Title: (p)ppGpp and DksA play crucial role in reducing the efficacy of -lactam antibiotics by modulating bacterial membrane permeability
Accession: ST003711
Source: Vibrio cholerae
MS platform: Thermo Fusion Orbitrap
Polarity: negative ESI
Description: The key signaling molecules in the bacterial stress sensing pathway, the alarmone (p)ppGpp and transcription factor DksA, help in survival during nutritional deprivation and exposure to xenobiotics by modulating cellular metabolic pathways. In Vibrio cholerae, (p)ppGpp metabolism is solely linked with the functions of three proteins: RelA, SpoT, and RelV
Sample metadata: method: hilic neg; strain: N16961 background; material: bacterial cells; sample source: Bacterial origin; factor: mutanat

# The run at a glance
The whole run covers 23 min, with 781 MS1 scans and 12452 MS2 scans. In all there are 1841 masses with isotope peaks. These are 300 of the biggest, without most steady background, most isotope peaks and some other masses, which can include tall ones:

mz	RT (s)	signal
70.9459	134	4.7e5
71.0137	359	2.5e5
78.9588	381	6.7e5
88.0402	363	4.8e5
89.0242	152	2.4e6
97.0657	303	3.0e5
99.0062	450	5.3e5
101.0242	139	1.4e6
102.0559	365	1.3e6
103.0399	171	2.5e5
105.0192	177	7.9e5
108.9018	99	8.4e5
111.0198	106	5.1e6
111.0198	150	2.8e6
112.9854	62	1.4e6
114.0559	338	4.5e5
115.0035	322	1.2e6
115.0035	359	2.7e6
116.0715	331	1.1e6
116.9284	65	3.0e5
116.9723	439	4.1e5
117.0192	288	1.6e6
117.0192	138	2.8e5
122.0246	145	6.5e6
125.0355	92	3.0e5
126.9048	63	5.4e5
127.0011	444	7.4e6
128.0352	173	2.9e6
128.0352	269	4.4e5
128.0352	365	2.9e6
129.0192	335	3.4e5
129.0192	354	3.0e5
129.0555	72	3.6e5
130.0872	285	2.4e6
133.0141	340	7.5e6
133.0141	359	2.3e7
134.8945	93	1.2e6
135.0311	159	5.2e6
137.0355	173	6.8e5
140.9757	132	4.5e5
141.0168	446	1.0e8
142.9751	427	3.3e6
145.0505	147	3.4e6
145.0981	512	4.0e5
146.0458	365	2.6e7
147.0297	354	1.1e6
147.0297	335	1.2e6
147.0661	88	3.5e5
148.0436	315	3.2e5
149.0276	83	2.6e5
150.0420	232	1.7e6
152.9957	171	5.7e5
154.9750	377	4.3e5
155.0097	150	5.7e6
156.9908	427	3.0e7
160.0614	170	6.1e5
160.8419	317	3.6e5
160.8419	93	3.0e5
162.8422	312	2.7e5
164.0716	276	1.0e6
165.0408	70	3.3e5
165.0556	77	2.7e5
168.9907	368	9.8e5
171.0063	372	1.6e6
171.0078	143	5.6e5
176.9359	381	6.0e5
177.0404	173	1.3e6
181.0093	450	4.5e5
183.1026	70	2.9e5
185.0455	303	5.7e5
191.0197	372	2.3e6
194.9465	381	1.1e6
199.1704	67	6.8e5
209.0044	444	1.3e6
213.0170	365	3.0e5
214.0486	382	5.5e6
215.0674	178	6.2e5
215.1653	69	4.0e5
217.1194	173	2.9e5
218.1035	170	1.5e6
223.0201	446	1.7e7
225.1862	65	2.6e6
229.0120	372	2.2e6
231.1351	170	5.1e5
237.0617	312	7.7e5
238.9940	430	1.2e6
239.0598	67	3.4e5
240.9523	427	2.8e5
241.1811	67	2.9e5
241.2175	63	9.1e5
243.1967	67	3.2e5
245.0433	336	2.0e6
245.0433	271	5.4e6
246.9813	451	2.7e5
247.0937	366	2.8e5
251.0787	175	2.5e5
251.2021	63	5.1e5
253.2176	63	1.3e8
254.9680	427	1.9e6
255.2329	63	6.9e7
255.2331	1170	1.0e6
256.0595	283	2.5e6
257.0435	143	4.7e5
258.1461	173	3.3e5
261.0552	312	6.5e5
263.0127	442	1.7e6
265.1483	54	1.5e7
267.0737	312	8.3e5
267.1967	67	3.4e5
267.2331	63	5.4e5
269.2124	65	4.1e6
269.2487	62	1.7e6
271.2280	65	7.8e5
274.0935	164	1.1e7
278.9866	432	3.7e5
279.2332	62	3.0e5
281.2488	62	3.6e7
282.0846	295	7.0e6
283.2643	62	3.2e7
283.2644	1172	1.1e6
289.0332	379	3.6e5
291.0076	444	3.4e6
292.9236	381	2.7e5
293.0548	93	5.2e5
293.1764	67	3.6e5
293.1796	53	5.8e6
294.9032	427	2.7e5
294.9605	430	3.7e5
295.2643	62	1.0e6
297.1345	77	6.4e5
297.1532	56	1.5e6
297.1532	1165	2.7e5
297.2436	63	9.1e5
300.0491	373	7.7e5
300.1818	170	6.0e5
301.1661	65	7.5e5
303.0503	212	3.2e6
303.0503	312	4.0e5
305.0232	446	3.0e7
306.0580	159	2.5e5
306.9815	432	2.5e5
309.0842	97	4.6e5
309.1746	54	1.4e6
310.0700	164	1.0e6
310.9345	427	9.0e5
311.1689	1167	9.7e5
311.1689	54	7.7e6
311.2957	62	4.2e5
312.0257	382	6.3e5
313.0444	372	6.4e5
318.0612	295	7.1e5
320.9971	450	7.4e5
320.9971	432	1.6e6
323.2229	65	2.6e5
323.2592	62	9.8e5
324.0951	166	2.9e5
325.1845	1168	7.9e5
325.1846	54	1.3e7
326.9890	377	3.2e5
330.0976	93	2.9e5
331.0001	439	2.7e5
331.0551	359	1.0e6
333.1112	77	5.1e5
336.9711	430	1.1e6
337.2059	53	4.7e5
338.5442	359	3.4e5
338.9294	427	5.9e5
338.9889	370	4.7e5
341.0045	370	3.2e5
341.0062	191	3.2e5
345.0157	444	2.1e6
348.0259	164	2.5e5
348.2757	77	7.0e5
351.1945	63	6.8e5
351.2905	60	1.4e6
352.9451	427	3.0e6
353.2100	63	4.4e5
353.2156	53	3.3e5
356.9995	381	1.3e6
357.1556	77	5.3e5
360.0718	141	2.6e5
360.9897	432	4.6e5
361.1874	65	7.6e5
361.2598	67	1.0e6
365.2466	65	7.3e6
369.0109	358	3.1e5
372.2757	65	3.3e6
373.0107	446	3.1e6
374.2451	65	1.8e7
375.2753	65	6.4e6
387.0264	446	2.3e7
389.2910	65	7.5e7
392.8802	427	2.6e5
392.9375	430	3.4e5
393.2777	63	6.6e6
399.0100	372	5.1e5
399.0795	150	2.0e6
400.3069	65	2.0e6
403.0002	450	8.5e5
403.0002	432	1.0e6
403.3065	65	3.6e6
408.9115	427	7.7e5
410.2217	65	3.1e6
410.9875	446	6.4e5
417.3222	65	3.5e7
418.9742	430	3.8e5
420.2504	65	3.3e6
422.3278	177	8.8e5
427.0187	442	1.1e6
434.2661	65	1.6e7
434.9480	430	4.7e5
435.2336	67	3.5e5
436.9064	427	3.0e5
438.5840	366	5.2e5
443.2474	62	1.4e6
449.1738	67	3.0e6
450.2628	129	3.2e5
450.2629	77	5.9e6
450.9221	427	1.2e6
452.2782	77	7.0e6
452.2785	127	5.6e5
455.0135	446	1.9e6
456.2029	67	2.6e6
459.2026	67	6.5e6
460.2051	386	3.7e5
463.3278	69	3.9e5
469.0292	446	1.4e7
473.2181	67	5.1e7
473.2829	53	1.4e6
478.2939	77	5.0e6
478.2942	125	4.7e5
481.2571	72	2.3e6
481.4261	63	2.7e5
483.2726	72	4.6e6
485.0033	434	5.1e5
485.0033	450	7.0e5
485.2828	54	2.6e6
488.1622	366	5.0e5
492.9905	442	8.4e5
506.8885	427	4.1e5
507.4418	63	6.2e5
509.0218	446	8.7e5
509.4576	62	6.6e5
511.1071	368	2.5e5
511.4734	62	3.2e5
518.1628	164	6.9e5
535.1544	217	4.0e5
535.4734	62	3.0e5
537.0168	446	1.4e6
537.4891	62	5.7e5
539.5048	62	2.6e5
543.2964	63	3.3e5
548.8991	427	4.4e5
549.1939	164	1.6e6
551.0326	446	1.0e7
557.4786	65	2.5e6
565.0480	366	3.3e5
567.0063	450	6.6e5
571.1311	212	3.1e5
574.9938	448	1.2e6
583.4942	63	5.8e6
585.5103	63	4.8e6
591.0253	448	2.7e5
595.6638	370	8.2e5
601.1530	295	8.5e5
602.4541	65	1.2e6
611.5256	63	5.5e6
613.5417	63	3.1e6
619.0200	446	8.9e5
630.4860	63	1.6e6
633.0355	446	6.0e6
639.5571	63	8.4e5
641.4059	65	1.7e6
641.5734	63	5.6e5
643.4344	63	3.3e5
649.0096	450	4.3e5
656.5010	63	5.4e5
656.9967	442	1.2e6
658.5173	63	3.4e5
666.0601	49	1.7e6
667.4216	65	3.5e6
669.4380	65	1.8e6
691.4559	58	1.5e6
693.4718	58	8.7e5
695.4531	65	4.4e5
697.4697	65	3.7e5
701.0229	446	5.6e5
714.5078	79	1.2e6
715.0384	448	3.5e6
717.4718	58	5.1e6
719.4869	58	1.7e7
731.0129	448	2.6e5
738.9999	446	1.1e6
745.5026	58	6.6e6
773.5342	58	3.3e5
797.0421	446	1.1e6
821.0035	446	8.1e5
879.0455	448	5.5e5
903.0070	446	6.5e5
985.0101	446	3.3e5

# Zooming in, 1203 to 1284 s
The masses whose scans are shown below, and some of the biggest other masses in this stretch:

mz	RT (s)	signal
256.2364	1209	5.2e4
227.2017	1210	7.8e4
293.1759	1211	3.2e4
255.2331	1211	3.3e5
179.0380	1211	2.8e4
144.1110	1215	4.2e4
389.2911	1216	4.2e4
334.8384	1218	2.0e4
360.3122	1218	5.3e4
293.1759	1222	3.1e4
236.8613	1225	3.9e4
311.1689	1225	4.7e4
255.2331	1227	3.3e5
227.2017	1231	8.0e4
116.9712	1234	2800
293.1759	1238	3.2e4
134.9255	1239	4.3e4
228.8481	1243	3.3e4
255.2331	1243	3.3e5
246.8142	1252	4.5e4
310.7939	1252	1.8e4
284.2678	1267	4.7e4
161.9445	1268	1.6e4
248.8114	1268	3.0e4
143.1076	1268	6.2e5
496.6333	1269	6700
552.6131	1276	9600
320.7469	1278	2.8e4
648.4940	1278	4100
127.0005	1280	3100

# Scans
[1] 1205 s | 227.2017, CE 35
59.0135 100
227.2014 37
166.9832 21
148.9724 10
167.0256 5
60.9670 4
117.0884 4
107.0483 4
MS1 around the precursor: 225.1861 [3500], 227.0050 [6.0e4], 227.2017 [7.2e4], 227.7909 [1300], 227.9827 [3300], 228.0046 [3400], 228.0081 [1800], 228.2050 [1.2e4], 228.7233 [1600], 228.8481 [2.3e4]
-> Ion C14H27O2-, likely [M-H]- of C14H28O2; structure open. Likely class: Fatty Acyls.
Peak assignments: 59.0135 C2H3O2- | 227.2014 C14H27O2- (precursor)
Structure candidates for C14H28O2 [M-H]-, most likely first: Dodecyl acetate, CCCCCCCCCCCCOC(C)=O (0.11) | Myristic acid, CCCCCCCCCCCCCC(=O)O (0.10) | not listed (0.79)

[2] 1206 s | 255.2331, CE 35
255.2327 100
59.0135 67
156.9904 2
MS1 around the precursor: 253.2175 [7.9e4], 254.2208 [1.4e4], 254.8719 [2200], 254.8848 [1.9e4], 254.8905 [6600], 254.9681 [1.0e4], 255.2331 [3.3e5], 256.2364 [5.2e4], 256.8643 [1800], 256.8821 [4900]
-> Ion formula C16H31O2-; adduct and structure open.
Peak assignments: 59.0135 C2H3O2- | 255.2327 C16H31O2- (precursor)
Structure candidates for C16H32O2 [M-H]-, most likely first: tetradecan-2-yl acetate, CCCCCCCCCCCCC(C)OC(C)=O (0.10) | Tetradecyl acetate, CCCCCCCCCCCCCCOC(C)=O (0.06) | tetradecan-6-yl acetate, CCCCCCCCC(CCCCC)OC(C)=O (0.06) | tetradecan-7-yl acetate, CCCCCCCC(CCCCCC)OC(C)=O (0.06) | not listed (0.72)

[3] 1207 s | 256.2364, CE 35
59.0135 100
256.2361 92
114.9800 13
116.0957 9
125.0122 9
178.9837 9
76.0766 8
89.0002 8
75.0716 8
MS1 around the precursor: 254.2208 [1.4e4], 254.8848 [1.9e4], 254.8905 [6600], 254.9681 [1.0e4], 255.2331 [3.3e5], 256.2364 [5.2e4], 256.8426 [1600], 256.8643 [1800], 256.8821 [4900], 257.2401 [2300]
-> Ion formula C16H31O2-; adduct and structure open. The selected precursor is its M+1 isotope peak.

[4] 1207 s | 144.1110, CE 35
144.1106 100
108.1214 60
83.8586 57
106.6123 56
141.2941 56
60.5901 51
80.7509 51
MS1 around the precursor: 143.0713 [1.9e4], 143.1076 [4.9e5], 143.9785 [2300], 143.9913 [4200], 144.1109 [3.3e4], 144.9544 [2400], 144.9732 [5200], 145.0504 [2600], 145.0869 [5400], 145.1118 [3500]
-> Ion formula probably C8H15O2-. The selected precursor is its M+1 isotope peak.

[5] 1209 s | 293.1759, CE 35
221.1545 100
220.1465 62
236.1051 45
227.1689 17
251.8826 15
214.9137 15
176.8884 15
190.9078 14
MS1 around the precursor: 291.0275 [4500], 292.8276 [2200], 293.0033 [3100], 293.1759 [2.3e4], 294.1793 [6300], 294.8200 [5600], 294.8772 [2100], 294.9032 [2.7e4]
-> Ion formula C17H25O4-; adduct and structure open.
Peak assignments: 220.1465 C14H20O2-• | 221.1545 C14H21O2- | 236.1051 C13H16O4-•

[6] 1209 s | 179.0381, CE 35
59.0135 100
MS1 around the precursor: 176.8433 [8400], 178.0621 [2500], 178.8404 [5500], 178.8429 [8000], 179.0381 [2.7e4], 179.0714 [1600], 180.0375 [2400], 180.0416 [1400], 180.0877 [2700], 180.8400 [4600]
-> Ion C6H11O4S-, likely [M-H]- of C6H12O4S; structure open.
Peak assignments: 59.0135 C2H3O2-

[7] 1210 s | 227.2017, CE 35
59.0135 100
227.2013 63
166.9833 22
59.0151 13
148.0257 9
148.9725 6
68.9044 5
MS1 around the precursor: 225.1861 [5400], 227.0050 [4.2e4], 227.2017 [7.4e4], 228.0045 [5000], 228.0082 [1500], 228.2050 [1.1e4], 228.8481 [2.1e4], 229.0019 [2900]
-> Ion C14H27O2-, likely [M-H]- of C14H28O2; structure open.
Peak assignments: 59.0135 C2H3O2- | 227.2013 C14H27O2- (precursor)
Structure candidates for C14H28O2 [M-H]-, most likely first: Dodecyl acetate, CCCCCCCCCCCCOC(C)=O (0.11) | Myristic acid, CCCCCCCCCCCCCC(=O)O (0.10) | not listed (0.79)

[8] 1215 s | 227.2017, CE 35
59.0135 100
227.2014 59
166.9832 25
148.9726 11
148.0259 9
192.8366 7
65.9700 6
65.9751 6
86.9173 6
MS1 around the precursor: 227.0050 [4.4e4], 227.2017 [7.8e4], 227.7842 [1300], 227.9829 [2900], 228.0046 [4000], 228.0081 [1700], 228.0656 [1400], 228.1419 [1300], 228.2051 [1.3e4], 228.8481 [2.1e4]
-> Ion C14H27O2-, likely [M-H]- of C14H28O2; structure open. Likely class: Fatty Acyls.
Peak assignments: 59.0135 C2H3O2- | 227.2014 C14H27O2- (precursor)
Structure candidates for C14H28O2 [M-H]-, most likely first: Dodecyl acetate, CCCCCCCCCCCCOC(C)=O (0.11) | Myristic acid, CCCCCCCCCCCCCC(=O)O (0.10) | not listed (0.79)

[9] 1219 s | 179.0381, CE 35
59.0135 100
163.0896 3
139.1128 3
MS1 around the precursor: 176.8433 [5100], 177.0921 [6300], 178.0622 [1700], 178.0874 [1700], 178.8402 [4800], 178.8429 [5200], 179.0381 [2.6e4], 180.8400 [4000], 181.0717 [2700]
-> Ion C6H11O4S-, likely [M-H]- of C6H12O4S; structure open.
Peak assignments: 59.0135 C2H3O2-

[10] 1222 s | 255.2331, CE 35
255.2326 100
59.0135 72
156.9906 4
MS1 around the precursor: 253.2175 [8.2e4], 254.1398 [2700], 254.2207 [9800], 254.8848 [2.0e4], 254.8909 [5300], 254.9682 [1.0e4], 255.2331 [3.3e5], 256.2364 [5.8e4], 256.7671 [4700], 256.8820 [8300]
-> Ion formula C16H31O2-; adduct and structure open.
Peak assignments: 59.0135 C2H3O2- | 255.2326 C16H31O2- (precursor)
Structure candidates for C16H32O2 [M-H]-, most likely first: tetradecan-2-yl acetate, CCCCCCCCCCCCC(C)OC(C)=O (0.09) | tetradecan-7-yl acetate, CCCCCCCC(CCCCCC)OC(C)=O (0.06) | Tetradecyl acetate, CCCCCCCCCCCCCCOC(C)=O (0.06) | tetradecan-6-yl acetate, CCCCCCCCC(CCCCC)OC(C)=O (0.06) | not listed (0.73)

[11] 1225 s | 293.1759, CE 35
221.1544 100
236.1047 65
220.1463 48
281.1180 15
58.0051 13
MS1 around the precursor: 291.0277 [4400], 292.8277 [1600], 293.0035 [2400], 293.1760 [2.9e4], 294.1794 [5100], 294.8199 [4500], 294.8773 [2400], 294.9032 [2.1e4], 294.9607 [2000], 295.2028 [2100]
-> Ion formula C17H25O4-; adduct and structure open. Likely class: Prenol lipids.
Peak assignments: 220.1463 C14H20O2-• | 221.1544 C14H21O2- | 236.1047 C13H16O4-•

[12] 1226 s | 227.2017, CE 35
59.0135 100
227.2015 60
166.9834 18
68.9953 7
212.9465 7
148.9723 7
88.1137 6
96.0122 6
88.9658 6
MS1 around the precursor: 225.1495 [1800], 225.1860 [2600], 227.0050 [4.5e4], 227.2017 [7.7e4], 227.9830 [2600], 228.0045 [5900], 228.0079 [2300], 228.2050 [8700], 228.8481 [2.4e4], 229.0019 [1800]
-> Ion C14H27O2-, likely [M-H]- of C14H28O2; structure open.
Peak assignments: 59.0135 C2H3O2- | 227.2015 C14H27O2- (precursor)
Structure candidates for C14H28O2 [M-H]-, most likely first: Dodecyl acetate, CCCCCCCCCCCCOC(C)=O (0.11) | Myristic acid, CCCCCCCCCCCCCC(=O)O (0.10) | not listed (0.79)

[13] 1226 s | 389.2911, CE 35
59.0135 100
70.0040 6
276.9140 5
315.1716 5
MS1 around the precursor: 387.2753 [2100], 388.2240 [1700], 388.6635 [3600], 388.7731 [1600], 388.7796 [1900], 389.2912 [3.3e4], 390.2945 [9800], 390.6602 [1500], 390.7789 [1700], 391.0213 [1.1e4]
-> Ion formula C21H41O6-; adduct and structure open.
Peak assignments: 59.0135 C2H3O2-

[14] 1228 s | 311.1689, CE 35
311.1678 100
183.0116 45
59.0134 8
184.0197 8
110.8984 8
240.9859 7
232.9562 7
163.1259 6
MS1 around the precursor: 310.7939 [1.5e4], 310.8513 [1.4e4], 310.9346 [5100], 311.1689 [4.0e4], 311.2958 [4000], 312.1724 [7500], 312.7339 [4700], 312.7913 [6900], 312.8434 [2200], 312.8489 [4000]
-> Ion C17H27O3S-, likely [M-H]- of C17H28O3S; structure open. Likely class: Benzene and substituted derivatives.
Peak assignments: 59.0134 C2H3O2- | 183.0116 C8H7O3S- | 184.0197 C8H8O3S-• | 311.1678 C17H27O3S- (precursor)
Structure candidates for C17H28O3S [M-H]-, most likely first: 4-undecan-3-ylbenzenesulfonic acid, CCCCCCCCC(CC)c1ccc(S(=O)(=O)O)cc1 (0.13) | 4-undecan-6-ylbenzenesulfonic acid, CCCCCC(CCCCC)c1ccc(S(=O)(=O)O)cc1 (0.11) | C11-LAS, CCCCCCC(CCCC)c1ccc(S(=O)(=O)O)cc1 (0.07) | 4-undecan-2-ylbenzenesulfonic acid, CCCCCCCCCC(C)c1ccc(S(=O)(=O)O)cc1 (0.07) | not listed (0.62)

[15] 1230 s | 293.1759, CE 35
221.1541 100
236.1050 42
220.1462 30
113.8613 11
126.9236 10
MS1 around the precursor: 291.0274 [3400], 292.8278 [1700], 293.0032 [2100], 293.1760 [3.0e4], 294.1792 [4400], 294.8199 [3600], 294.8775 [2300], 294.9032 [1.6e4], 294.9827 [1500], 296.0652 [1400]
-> Ion formula C17H25O4-; adduct and structure open.
Peak assignments: 220.1462 C14H20O2-• | 221.1541 C14H21O2- | 236.1050 C13H16O4-•

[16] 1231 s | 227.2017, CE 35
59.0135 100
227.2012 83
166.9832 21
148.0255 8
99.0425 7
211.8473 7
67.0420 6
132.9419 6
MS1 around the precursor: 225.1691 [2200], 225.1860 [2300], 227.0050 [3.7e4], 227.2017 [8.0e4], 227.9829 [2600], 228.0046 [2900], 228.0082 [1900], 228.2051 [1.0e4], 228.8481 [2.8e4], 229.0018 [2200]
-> Ion C14H27O2-, likely [M-H]- of C14H28O2; structure open.
Peak assignments: 59.0135 C2H3O2- | 227.2012 C14H27O2- (precursor)
Structure candidates for C14H28O2 [M-H]-, most likely first: Dodecyl acetate, CCCCCCCCCCCCOC(C)=O (0.11) | Myristic acid, CCCCCCCCCCCCCC(=O)O (0.10) | not listed (0.79)

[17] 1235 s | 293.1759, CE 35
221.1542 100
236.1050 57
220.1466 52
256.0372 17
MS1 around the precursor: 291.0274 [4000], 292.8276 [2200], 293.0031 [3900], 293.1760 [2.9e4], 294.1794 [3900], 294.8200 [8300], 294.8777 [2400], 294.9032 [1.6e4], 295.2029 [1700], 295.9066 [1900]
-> Ion formula C17H25O4-; adduct and structure open.
Peak assignments: 220.1466 C14H20O2-• | 221.1542 C14H21O2- | 236.1050 C13H16O4-•

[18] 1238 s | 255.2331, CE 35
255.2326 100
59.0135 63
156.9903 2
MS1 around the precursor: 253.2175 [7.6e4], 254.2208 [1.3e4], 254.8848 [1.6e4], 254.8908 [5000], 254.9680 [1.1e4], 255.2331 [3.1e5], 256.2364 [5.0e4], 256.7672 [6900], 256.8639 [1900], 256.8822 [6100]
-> Ion formula C16H31O2-; adduct and structure open.
Peak assignments: 59.0135 C2H3O2- | 255.2326 C16H31O2- (precursor)
Structure candidates for C16H32O2 [M-H]-, most likely first: tetradecan-2-yl acetate, CCCCCCCCCCCCC(C)OC(C)=O (0.09) | tetradecan-6-yl acetate, CCCCCCCCC(CCCCC)OC(C)=O (0.07) | tetradecan-7-yl acetate, CCCCCCCC(CCCCCC)OC(C)=O (0.06) | not listed (0.78)

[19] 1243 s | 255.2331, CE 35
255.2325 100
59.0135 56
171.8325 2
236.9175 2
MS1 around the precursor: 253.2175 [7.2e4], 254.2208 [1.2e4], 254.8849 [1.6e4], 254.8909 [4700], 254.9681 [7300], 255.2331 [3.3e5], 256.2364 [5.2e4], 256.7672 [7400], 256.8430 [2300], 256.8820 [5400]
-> Ion formula C16H31O2-; adduct and structure open.
Peak assignments: 59.0135 C2H3O2- | 255.2325 C16H31O2- (precursor)
Structure candidates for C16H32O2 [M-H]-, most likely first: tetradecan-7-yl acetate, CCCCCCCC(CCCCCC)OC(C)=O (0.17) | tetradecan-2-yl acetate, CCCCCCCCCCCCC(C)OC(C)=O (0.11) | tetradecan-6-yl acetate, CCCCCCCCC(CCCCC)OC(C)=O (0.10) | tetradecan-4-yl acetate, CCCCCCCCCCC(CCC)OC(C)=O (0.07) | tetradecan-5-yl acetate, CCCCCCCCCC(CCCC)OC(C)=O (0.03) | not listed (0.52)

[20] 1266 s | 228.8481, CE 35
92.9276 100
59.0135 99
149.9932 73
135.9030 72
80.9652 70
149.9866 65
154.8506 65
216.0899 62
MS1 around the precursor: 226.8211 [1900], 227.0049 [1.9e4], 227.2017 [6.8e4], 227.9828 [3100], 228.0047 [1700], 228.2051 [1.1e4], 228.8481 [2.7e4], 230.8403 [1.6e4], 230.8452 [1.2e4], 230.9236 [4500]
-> Reads as inorganic or metal-containing ion.

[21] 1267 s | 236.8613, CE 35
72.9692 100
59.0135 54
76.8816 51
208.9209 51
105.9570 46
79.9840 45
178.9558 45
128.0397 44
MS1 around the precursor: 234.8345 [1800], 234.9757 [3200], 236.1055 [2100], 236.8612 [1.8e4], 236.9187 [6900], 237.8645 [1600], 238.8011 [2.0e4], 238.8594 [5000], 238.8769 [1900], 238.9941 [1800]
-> Reads as inorganic or metal-containing ion.

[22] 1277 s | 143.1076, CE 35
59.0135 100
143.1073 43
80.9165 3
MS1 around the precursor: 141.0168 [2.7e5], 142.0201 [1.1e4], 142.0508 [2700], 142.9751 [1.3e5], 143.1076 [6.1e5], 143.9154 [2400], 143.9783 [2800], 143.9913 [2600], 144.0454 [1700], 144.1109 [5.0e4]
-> Ion C8H15O2-, likely [M-H]- of C8H16O2; structure open.
Peak assignments: 59.0135 C2H3O2- | 143.1073 C8H15O2- (precursor)
Structure candidates for C8H16O2 [M-H]-, most likely first: Hexyl acetate, CCCCCCOC(C)=O (0.25) | not listed (0.75)

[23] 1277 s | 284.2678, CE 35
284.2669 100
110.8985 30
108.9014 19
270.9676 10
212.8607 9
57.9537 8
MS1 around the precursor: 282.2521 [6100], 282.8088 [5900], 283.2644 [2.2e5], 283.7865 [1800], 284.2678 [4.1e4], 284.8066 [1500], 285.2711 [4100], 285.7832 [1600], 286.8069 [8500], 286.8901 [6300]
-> Ion formula probably C18H35O2-. The selected precursor is its M+1 isotope peak.

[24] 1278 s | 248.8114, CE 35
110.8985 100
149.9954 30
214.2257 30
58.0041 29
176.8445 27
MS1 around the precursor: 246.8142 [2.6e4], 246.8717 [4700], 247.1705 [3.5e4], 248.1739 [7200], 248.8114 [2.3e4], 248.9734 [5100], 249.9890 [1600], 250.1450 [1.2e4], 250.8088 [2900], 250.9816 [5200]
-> Reads as inorganic or metal-containing ion. This scan alone may not settle the call.

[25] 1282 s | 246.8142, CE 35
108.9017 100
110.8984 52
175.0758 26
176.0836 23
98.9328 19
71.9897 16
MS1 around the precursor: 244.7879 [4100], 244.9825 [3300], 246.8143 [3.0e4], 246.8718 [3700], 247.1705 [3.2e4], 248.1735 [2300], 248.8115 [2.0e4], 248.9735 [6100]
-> Reads as inorganic or metal-containing ion. This scan alone may not settle the call. The spectrum may be mixed.

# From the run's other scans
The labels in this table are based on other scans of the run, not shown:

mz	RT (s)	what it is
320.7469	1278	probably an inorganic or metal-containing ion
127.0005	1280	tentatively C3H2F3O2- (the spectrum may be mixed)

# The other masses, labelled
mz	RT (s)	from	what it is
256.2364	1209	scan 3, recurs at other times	perhaps an isotope peak of C16H31O2- (perhaps background, or a peak's tail)
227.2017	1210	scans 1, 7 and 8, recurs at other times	probably C14H28O2 [M-H]- (perhaps background, or a peak's tail)
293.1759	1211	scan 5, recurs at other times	C17H25O4- (perhaps background, or a peak's tail)
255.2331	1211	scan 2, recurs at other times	C16H31O2- (perhaps background, or a peak's tail)
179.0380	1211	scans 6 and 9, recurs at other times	probably C6H12O4S [M-H]- (perhaps background, or a peak's tail)
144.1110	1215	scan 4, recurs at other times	perhaps an isotope peak of C8H15O2- (perhaps background, or a peak's tail)
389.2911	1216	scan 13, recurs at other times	C21H41O6- (perhaps background, or a peak's tail)
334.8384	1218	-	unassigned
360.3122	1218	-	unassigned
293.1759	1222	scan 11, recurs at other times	C17H25O4- (perhaps background, or a peak's tail)
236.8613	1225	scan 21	probably an inorganic or metal-containing ion
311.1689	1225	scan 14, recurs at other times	probably C17H28O3S [M-H]- (perhaps background, or a peak's tail)
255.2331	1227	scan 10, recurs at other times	C16H31O2- (perhaps background, or a peak's tail)
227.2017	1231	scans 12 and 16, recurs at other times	probably C14H28O2 [M-H]- (perhaps background, or a peak's tail)
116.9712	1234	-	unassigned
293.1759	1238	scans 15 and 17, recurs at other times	C17H25O4- (perhaps background, or a peak's tail)
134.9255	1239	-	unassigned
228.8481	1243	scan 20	probably an inorganic or metal-containing ion
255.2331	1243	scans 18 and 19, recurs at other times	C16H31O2- (perhaps background, or a peak's tail)
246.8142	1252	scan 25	probably an inorganic or metal-containing ion
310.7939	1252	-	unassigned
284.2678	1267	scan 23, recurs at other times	perhaps an isotope peak of C18H35O2- (perhaps background, or a peak's tail)
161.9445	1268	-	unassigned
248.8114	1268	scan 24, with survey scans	probably an isotope peak of 246.8142
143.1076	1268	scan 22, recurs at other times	probably C8H16O2 [M-H]- (perhaps background, or a peak's tail)
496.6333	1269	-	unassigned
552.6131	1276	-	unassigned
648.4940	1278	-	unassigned